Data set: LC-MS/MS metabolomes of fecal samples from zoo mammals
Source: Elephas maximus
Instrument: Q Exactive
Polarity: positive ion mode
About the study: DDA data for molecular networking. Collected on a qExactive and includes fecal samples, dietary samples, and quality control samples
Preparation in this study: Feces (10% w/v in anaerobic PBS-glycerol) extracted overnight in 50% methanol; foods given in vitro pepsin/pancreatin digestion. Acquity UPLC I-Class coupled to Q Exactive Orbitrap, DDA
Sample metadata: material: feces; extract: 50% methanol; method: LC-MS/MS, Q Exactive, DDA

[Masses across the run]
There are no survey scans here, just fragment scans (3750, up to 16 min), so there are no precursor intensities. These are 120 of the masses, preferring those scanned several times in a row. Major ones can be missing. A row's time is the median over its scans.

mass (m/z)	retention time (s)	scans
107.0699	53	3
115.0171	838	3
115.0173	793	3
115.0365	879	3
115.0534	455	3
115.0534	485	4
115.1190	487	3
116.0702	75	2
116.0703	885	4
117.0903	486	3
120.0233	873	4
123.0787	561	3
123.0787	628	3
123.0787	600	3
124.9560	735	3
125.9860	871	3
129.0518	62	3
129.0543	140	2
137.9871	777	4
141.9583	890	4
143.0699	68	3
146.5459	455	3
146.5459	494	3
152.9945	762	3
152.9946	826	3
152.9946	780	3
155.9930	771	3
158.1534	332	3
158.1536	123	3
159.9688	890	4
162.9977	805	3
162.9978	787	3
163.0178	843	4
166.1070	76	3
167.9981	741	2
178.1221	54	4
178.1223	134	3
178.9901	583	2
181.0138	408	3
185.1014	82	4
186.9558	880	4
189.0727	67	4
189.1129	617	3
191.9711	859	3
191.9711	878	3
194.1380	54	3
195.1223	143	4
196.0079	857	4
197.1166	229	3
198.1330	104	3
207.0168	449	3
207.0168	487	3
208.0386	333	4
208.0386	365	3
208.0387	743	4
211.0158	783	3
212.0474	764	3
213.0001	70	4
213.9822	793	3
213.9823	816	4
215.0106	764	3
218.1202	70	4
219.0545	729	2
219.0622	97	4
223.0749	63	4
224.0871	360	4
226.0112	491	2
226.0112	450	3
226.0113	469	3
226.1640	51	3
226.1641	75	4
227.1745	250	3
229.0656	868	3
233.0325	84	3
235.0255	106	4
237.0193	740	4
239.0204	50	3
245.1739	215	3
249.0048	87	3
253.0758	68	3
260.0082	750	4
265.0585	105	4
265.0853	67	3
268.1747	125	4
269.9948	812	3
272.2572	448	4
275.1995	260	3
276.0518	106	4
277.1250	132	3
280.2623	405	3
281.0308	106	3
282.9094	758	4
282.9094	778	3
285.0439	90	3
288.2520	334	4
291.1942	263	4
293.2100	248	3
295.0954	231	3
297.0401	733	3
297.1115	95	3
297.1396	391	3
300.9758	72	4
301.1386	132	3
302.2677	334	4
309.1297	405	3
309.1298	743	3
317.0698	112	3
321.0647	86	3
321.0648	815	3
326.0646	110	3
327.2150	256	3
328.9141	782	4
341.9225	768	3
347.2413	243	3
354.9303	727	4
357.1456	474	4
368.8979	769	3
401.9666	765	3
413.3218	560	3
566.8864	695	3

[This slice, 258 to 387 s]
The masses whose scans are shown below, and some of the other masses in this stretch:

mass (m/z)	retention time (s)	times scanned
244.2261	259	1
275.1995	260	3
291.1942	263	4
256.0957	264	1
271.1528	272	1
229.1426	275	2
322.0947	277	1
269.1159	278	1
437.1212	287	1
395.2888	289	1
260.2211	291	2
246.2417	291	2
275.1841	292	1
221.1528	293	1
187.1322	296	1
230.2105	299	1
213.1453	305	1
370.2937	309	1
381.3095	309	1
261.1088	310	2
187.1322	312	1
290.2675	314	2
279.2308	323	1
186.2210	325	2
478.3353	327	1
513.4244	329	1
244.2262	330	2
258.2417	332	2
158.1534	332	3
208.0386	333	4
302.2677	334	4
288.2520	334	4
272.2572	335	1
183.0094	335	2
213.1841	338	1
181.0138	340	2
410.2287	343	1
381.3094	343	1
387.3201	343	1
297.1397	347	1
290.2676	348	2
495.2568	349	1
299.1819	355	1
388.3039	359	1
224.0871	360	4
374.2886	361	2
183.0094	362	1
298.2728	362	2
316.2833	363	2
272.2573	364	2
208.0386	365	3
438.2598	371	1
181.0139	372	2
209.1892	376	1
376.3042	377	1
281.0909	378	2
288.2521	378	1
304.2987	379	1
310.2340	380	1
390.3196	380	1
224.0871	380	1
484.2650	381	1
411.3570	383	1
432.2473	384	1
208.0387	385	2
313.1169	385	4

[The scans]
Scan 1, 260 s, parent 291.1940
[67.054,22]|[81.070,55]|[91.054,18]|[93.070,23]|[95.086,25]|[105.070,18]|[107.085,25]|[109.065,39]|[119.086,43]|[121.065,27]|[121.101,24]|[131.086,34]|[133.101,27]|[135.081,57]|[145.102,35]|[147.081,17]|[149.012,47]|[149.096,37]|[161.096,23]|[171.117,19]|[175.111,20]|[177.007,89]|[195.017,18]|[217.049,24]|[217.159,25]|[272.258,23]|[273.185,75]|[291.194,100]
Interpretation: Neutral losses: H2O to 273.185. By mass alone: 171.117 C13H15+, 161.096 C11H13O+, 149.096 C10H13O+, 145.102 C11H13+, 135.081 C9H11O+, 133.101 C10H13+, 131.086 C10H11+, 121.101 C9H13+, 121.065 C8H9O+, 119.086 C9H11+, 109.065 C7H9O+, 107.085 C8H11+, 105.070 C8H9+, 95.086 C7H11+, 93.070 C7H9+, 91.054 C7H7+, 81.070 C6H9+, 67.054 C5H7+. Commonly read as 91.054 (benzyl or tropylium), though other structures fit.

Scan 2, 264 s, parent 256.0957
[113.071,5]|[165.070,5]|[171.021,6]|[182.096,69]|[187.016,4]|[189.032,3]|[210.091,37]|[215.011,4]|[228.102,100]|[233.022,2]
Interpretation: Likely formula C15H13NO3 ([M+H]+, ion C15H14NO3+).
Possible structures for C15H13NO3 [M+H]+ (probability):
  0.31 O=Cc1ccc2n1C(Cc1ccccc1)C(=O)OC2
  0.69 not listed
Peak formulas, by exact mass:
  165.070 = C13H9+ loss of C2H5NO3
  182.096 = C13H12N+ loss of C2H2O3
  210.091 = C14H12NO+ loss of CH2O2
  228.102 = C14H14NO2+ loss of CO

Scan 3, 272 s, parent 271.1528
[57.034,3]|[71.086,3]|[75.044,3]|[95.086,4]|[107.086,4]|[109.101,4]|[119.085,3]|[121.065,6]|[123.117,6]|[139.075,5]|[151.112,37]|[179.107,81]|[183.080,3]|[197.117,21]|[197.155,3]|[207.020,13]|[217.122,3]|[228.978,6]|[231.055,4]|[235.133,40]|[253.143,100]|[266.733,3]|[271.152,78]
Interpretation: Likely formula C14H22O5 ([M+H]+, ion C14H23O5+).
Peak formulas, by exact mass:
  121.065 = C8H9O+ loss of C6H14O4
  123.117 = C9H15+ loss of C5H8O5
  139.075 = C8H11O2+ loss of C6H12O3
  151.112 = C10H15O+ loss of C4H8O4
  179.107 = C11H15O2+ loss of C3H8O3
  197.117 = C11H17O3+ loss of C3H6O2
  235.133 = C14H19O3+ loss of 2 H2O
  253.143 = C14H21O4+ loss of H2O
  271.152 = C14H23O5+ precursor

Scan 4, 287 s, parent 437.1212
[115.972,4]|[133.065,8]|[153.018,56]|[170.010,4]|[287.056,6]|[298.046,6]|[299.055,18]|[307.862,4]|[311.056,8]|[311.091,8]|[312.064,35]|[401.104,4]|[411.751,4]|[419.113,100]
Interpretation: Likely formula C24H20O8 ([M+H]+, ion C24H21O8+).
Peak formulas, by exact mass:
  133.065 = C9H9O+
  153.018 = C7H5O4+
  287.056 = C15H11O6+ loss of C9H10O2
  299.055 = C16H11O6+ loss of C8H10O2
  311.091 = C18H15O5+ loss of C6H6O3
  312.064 = C17H12O6+•
  419.113 = C24H19O7+ loss of H2O

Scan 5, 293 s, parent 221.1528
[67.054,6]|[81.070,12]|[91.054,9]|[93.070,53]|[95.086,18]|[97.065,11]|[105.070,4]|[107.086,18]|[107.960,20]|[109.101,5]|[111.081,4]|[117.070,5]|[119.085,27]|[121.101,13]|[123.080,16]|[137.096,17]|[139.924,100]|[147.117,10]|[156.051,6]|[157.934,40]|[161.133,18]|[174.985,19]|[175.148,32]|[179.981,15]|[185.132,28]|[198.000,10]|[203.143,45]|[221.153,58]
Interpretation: Composition C14H21O2+; not identified further.
Peak formulas, by exact mass:
  67.054 = C5H7+ loss of C9H14O2
  81.070 = C6H9+ loss of C8H12O2
  91.054 = C7H7+ loss of C7H14O2
  93.070 = C7H9+ loss of C7H12O2
  95.086 = C7H11+ loss of C7H10O2
  97.065 = C6H9O+ loss of C8H12O
  105.070 = C8H9+ loss of C6H12O2
  107.086 = C8H11+ loss of C6H10O2
  109.101 = C8H13+ loss of C6H8O2
  111.081 = C7H11O+ loss of C7H10O
  117.070 = C9H9+ loss of C5H12O2
  119.085 = C9H11+ loss of C5H10O2
  121.101 = C9H13+ loss of C5H8O2
  123.080 = C8H11O+ loss of C6H10O
  137.096 = C9H13O+ loss of C5H8O
  147.117 = C11H15+ loss of C3H6O2
  161.133 = C12H17+ loss of C2H4O2
  175.148 = C13H19+ loss of CH2O2
  185.132 = C14H17+ loss of 2 H2O
  203.143 = C14H19O+ loss of H2O
  221.153 = C14H21O2+ precursor

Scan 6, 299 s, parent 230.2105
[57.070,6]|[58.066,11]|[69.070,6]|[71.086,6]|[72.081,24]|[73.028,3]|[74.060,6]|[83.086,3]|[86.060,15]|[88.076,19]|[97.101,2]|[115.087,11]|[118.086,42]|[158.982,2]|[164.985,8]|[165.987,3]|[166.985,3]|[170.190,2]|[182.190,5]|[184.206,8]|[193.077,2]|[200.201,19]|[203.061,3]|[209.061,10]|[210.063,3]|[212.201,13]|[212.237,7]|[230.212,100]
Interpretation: Likely formula C13H27NO2 ([M+H]+, ion C13H28NO2+).
Possible structures for C13H27NO2 [M+H]+ (probability):
  0.08 CCCCCC(CC)NC(C(=O)O)C(C)C
  0.04 CCCCCCCCC(C)NC(C)C(=O)O
  0.88 not listed
Peak formulas, by exact mass:
  57.070 = C4H9+ loss of C9H19NO2
  58.066 = C3H8N+ loss of C10H20O2
  69.070 = C5H9+ loss of C8H19NO2
  71.086 = C5H11+ loss of C8H17NO2
  72.081 = C4H10N+ loss of C9H18O2
  73.028 = C3H5O2+ loss of C10H23N
  74.060 = C3H8NO+ loss of C10H20O
  83.086 = C6H11+ loss of C7H17NO2
  86.060 = C4H8NO+ loss of C9H20O
  88.076 = C4H10NO+ loss of C9H18O
  97.101 = C7H13+ loss of C6H15NO2
  118.086 = C5H12NO2+ loss of C8H16
  170.190 = C11H24N+ loss of C2H4O2
  182.190 = C12H24N+ loss of CH4O2
  184.206 = C12H26N+ loss of CH2O2
  200.201 = C12H26NO+ loss of CH2O
  212.201 = C13H26NO+ loss of H2O
  230.212 = C13H28NO2+ precursor

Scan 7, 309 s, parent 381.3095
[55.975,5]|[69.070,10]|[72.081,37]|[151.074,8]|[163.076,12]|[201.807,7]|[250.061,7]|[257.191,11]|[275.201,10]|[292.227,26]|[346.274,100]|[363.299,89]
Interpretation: Likely formula C22H40N2O3 ([M+H]+, ion C22H41N2O3+).
Peak formulas, by exact mass:
  69.070 = C5H9+
  72.081 = C4H10N+
  151.074 = C9H11O2+
  163.076 = C10H11O2+
  292.227 = C18H30NO2+ loss of C4H11NO
  346.274 = C22H36NO2+ loss of H2O + NH3

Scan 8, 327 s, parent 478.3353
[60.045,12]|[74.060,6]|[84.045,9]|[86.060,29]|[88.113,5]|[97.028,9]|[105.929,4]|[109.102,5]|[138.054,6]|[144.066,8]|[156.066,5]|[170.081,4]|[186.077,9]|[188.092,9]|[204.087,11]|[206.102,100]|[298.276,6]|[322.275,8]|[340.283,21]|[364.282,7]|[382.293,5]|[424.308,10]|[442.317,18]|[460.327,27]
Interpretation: Likely formula C24H47NO8 ([M+H]+, ion C24H48NO8+).
Peak formulas, by exact mass:
  60.045 = C2H6NO+
  74.060 = C3H8NO+
  84.045 = C4H6NO+
  86.060 = C4H8NO+
  97.028 = C5H5O2+
  109.102 = C8H13+
  138.054 = C7H8NO2+
  144.066 = C6H10NO3+
  156.066 = C7H10NO3+
  170.081 = C8H12NO3+
  186.077 = C8H12NO4+
  188.092 = C8H14NO4+
  204.087 = C8H14NO5+
  206.102 = C8H16NO5+
  442.317 = C24H44NO6+ loss of 2 H2O
  460.327 = C24H46NO7+ loss of H2O

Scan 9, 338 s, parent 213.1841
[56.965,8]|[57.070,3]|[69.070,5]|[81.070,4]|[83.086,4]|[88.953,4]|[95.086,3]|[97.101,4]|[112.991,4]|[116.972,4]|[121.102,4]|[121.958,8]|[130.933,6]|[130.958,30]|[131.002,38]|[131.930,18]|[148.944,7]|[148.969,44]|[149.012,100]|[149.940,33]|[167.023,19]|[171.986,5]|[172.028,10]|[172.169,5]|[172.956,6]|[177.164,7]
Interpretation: Composition C13H25O2+; not identified further. This scan alone may not settle the call. Much of the strong signal is not assigned to this ion.

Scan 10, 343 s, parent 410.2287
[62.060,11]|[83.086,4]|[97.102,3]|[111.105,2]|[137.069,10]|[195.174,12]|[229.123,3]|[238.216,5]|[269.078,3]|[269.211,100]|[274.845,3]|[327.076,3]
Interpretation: Fragments are those of a lysophosphatidylethanolamine. Mass fits LPE 13:1, C18H36NO7P, as [M+H]+.
Peak formulas, by exact mass:
  62.060 = C2H8NO+
  83.086 = C6H11+
  195.174 = C13H23O+
  238.216 = C15H28NO+ loss of C3H9O6P
  269.211 = C16H29O3+ loss of C2H8NO4P

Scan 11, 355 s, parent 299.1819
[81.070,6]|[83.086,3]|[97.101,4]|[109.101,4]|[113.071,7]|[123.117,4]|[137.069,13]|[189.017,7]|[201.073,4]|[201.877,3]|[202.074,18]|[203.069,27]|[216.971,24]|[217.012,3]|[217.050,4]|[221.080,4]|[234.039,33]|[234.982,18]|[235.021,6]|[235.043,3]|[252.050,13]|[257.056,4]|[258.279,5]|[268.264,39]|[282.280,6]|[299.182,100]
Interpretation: By mass alone: 123.117 C9H15+, 109.101 C8H13+, 97.101 C7H13+, 83.086 C6H11+, 81.070 C6H9+.

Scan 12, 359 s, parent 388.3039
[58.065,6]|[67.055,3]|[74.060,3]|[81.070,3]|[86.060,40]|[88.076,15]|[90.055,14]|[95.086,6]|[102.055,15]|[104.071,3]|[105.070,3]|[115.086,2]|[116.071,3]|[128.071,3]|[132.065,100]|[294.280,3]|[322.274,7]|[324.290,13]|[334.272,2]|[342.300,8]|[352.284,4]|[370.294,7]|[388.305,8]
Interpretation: Likely formula C21H41NO5 ([M+H]+, ion C21H42NO5+).
Peak formulas, by exact mass:
  58.065 = C3H8N+
  86.060 = C4H8NO+
  88.076 = C4H10NO+
  90.055 = C3H8NO2+
  95.086 = C7H11+
  102.055 = C4H8NO2+
  132.065 = C5H10NO3+
  322.274 = C20H36NO2+
  324.290 = C20H38NO2+ loss of CH2O2 + H2O
  342.300 = C20H40NO3+ loss of CH2O2
  370.294 = C21H40NO4+ loss of H2O
  388.305 = C21H42NO5+ precursor

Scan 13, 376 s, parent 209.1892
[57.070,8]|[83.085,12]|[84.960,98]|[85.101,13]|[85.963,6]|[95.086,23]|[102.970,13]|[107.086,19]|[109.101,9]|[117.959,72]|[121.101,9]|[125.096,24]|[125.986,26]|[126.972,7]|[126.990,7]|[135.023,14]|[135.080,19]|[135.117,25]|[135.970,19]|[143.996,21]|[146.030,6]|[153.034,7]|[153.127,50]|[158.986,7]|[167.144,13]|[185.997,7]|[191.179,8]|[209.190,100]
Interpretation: Ion formula probably C14H25O+.

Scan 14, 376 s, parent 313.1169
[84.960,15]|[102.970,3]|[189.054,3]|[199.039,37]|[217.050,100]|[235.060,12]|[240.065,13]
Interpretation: Ranked ion formulas (unconfirmed): C17H17N2O4+, score 0.86. If right, neutral C17H16N2O4, [M+H]+. If C17H17N2O4+: assigned product ions: 240.065 C14H10NO3+, 217.050 C12H9O4+, 199.039 C12H7O3+.

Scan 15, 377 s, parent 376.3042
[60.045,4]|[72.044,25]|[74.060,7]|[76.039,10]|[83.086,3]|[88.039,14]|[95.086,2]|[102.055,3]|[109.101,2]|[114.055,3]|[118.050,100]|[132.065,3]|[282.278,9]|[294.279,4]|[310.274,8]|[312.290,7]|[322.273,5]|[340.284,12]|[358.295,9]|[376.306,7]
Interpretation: Composition C20H42NO5+; not identified further.
Peak formulas, by exact mass:
  60.045 = C2H6NO+
  72.044 = C3H6NO+
  74.060 = C3H8NO+
  76.039 = C2H6NO2+
  88.039 = C3H6NO2+
  118.050 = C4H8NO3+
  282.278 = C18H36NO+ loss of C2H6O4
  294.279 = C19H36NO+
  310.274 = C19H36NO2+
  312.290 = C19H38NO2+ loss of CH2O2 + H2O
  322.273 = C20H36NO2+ loss of 3 H2O
  340.284 = C20H38NO3+ loss of 2 H2O
  358.295 = C20H40NO4+ loss of H2O
  376.306 = C20H42NO5+ precursor

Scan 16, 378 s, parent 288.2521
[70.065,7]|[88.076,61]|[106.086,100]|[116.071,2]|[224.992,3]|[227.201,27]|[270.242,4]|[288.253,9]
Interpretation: Level 2: Lauryl diethanolamide | C16H33NO3 | [M+H]+ | C(=O)(CCCCCCCCCCC)N(CCO)CCO Branching and double-bond position are not determined by this spectrum.
Peak formulas, by exact mass:
  70.065 = C4H8N+
  88.076 = C4H10NO+
  106.086 = C4H12NO2+ loss of C12H22O
  227.201 = C14H27O2+ loss of C2H7NO
  270.242 = C16H32NO2+ loss of H2O
  288.253 = C16H34NO3+ precursor

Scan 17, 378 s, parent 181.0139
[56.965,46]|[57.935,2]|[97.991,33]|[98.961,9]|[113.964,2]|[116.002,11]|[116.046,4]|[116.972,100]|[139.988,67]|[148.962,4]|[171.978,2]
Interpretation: Reads as inorganic or metal-containing ion.

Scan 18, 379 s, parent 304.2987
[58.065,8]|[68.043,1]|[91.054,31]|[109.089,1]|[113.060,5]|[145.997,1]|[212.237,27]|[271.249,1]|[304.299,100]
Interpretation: Composition C21H38N+; not identified further. Likely class: Benzene and substituted derivatives.
Peak formulas, by exact mass:
  58.065 = C3H8N+
  91.054 = C7H7+
  212.237 = C14H30N+ loss of C7H8
  304.299 = C21H38N+ precursor

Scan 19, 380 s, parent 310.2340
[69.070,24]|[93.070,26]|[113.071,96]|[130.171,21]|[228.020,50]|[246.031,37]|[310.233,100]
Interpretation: Appears at about the same time as scan 16, and the two masses fit one molecule, C16H33NO3, as [M+H]+ there and [M+Na]+ here. So this ion is probably C16H33NNaO3+.

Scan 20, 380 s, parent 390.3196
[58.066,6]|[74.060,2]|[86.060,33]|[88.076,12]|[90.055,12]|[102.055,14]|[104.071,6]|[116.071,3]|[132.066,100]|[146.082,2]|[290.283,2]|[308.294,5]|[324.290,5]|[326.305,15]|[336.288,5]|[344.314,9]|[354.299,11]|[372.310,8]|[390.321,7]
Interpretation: Likely formula C21H43NO5 ([M+H]+, ion C21H44NO5+).
Possible structures for C21H43NO5 [M+H]+ (probability):
  0.18 CCCCCCCCCCCCCCC(O)C(O)C(CO)NC(C)C(=O)O (in silico)
  0.82 not listed
Peak formulas, by exact mass:
  58.066 = C3H8N+
  86.060 = C4H8NO+
  88.076 = C4H10NO+
  90.055 = C3H8NO2+
  102.055 = C4H8NO2+
  104.071 = C4H10NO2+
  132.066 = C5H10NO3+
  308.294 = C20H38NO+
  324.290 = C20H38NO2+
  326.305 = C20H40NO2+ loss of CH2O2 + H2O
  354.299 = C21H40NO3+ loss of 2 H2O
  372.310 = C21H42NO4+ loss of H2O
  390.321 = C21H44NO5+ precursor

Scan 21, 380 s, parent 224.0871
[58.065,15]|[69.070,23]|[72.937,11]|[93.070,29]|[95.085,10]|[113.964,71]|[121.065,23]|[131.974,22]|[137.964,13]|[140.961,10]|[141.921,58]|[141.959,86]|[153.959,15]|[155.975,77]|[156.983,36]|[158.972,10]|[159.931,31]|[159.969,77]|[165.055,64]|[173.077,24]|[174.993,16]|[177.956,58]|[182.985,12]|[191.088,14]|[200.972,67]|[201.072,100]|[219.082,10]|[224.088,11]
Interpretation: By mass alone: 121.065 C8H9O+, 95.085 C7H11+, 93.070 C7H9+, 69.070 C5H9+, 58.065 C3H8N+.

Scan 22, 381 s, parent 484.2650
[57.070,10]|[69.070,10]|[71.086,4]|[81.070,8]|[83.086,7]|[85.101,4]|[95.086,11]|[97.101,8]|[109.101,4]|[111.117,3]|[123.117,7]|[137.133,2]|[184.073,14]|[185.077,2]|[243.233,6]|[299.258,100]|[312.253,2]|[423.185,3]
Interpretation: A weak lead: LPS 15:0, C21H42NO9P, [M+H]+.
Peak formulas, by exact mass:
  57.070 = C4H9+
  69.070 = C5H9+
  81.070 = C6H9+
  83.086 = C6H11+
  85.101 = C6H13+
  95.086 = C7H11+
  97.101 = C7H13+
  123.117 = C9H15+
  184.073 = C5H15NO4P+
  243.233 = C15H31O2+
  299.258 = C18H35O3+ loss of C3H8NO6P

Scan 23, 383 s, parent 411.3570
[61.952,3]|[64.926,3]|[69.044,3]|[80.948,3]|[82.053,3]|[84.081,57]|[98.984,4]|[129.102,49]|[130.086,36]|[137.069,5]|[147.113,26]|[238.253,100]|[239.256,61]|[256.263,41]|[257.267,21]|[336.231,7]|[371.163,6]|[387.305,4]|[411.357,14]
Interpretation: A weak lead: FA 18:1 amide of lysine, C24H46N2O3, [M+H]+.
Peak formulas, by exact mass:
  84.081 = C5H10N+
  129.102 = C6H13N2O+
  130.086 = C6H12NO2+
  147.113 = C6H15N2O2+
  238.253 = C16H32N+ loss of C8H15NO3
  256.263 = C16H34NO+ loss of C8H13NO2
  411.357 = C24H47N2O3+ precursor

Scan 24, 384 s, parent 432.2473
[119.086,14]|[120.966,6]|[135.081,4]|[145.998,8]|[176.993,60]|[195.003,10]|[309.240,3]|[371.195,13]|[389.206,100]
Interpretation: Probably LPE O-14:1, C19H40NO6P, as [M+Na]+.
Peak formulas, by exact mass:
  119.086 = C9H11+
  145.998 = C2H6NNaO3P+
  176.993 = C3H7NaO5P+
  195.003 = C3H9NaO6P+
  371.195 = C17H33NaO5P+ loss of C2H7NO
  389.206 = C17H35NaO6P+ loss of C2H5N

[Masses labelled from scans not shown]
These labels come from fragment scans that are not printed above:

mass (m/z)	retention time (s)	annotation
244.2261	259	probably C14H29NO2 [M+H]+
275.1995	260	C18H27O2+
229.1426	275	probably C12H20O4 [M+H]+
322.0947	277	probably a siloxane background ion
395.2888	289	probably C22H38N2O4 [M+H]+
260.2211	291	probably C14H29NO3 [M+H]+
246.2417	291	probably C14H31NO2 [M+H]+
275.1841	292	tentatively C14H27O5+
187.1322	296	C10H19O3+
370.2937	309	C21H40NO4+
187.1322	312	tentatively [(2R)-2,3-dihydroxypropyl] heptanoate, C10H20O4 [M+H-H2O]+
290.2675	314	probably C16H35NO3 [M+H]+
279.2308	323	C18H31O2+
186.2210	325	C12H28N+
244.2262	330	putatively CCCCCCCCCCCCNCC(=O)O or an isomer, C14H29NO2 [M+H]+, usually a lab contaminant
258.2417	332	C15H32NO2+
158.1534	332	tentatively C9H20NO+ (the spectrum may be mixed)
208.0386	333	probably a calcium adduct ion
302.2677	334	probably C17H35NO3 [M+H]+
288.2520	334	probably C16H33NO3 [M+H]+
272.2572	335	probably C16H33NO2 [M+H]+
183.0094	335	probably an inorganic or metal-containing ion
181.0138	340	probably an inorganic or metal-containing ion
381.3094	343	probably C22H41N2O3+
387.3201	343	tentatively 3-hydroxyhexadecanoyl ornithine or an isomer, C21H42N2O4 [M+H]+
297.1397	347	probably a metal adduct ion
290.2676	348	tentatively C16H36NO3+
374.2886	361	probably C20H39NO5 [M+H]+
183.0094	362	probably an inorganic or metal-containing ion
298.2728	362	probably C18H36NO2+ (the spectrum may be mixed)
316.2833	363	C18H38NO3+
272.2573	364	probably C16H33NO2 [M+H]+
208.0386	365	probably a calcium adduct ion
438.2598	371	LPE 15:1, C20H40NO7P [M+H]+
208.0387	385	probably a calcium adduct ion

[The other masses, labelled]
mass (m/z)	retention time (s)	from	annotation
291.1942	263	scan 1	no label
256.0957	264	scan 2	probably C15H13NO3 [M+H]+
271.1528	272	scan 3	probably C14H22O5 [M+H]+
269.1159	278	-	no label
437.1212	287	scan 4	probably C24H20O8 [M+H]+
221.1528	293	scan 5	C14H21O2+
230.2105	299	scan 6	probably C13H27NO2 [M+H]+
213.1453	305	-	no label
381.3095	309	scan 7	probably C22H40N2O3 [M+H]+
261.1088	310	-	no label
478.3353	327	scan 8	probably C24H47NO8 [M+H]+
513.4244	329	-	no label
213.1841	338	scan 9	probably C13H25O2+ (the spectrum may be mixed)
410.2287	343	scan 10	LPE 13:1, C18H36NO7P [M+H]+
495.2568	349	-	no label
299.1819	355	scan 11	no label
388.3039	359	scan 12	probably C21H41NO5 [M+H]+
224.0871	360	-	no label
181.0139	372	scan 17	probably an inorganic or metal-containing ion
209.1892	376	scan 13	tentatively C14H25O+
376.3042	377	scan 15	C20H42NO5+
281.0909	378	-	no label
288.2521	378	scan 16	putatively Lauryl diethanolamide or an isomer, C16H33NO3 [M+H]+, usually a lab contaminant
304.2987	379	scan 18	C21H38N+
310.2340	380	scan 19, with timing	probably [M+Na]+ of the molecule that gives 288.2521 (putatively Lauryl diethanolamide or an isomer), usually a lab contaminant
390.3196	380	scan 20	probably C21H43NO5 [M+H]+
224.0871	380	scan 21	no label
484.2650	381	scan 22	tentatively LPS 15:0, C21H42NO9P [M+H]+
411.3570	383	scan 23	tentatively FA 18:1 amide of lysine, C24H46N2O3 [M+H]+
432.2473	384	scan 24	likely LPE O-14:1, C19H40NO6P [M+Na]+
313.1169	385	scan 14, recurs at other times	no label (perhaps background, or a peak's tail)

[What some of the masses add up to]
- At 378 s, 2 masses probably come from one molecule, putatively Lauryl diethanolamide or an isomer (C16H33NO3), usually a lab contaminant: 288.2521 [M+H]+ and 310.2340 [M+Na]+.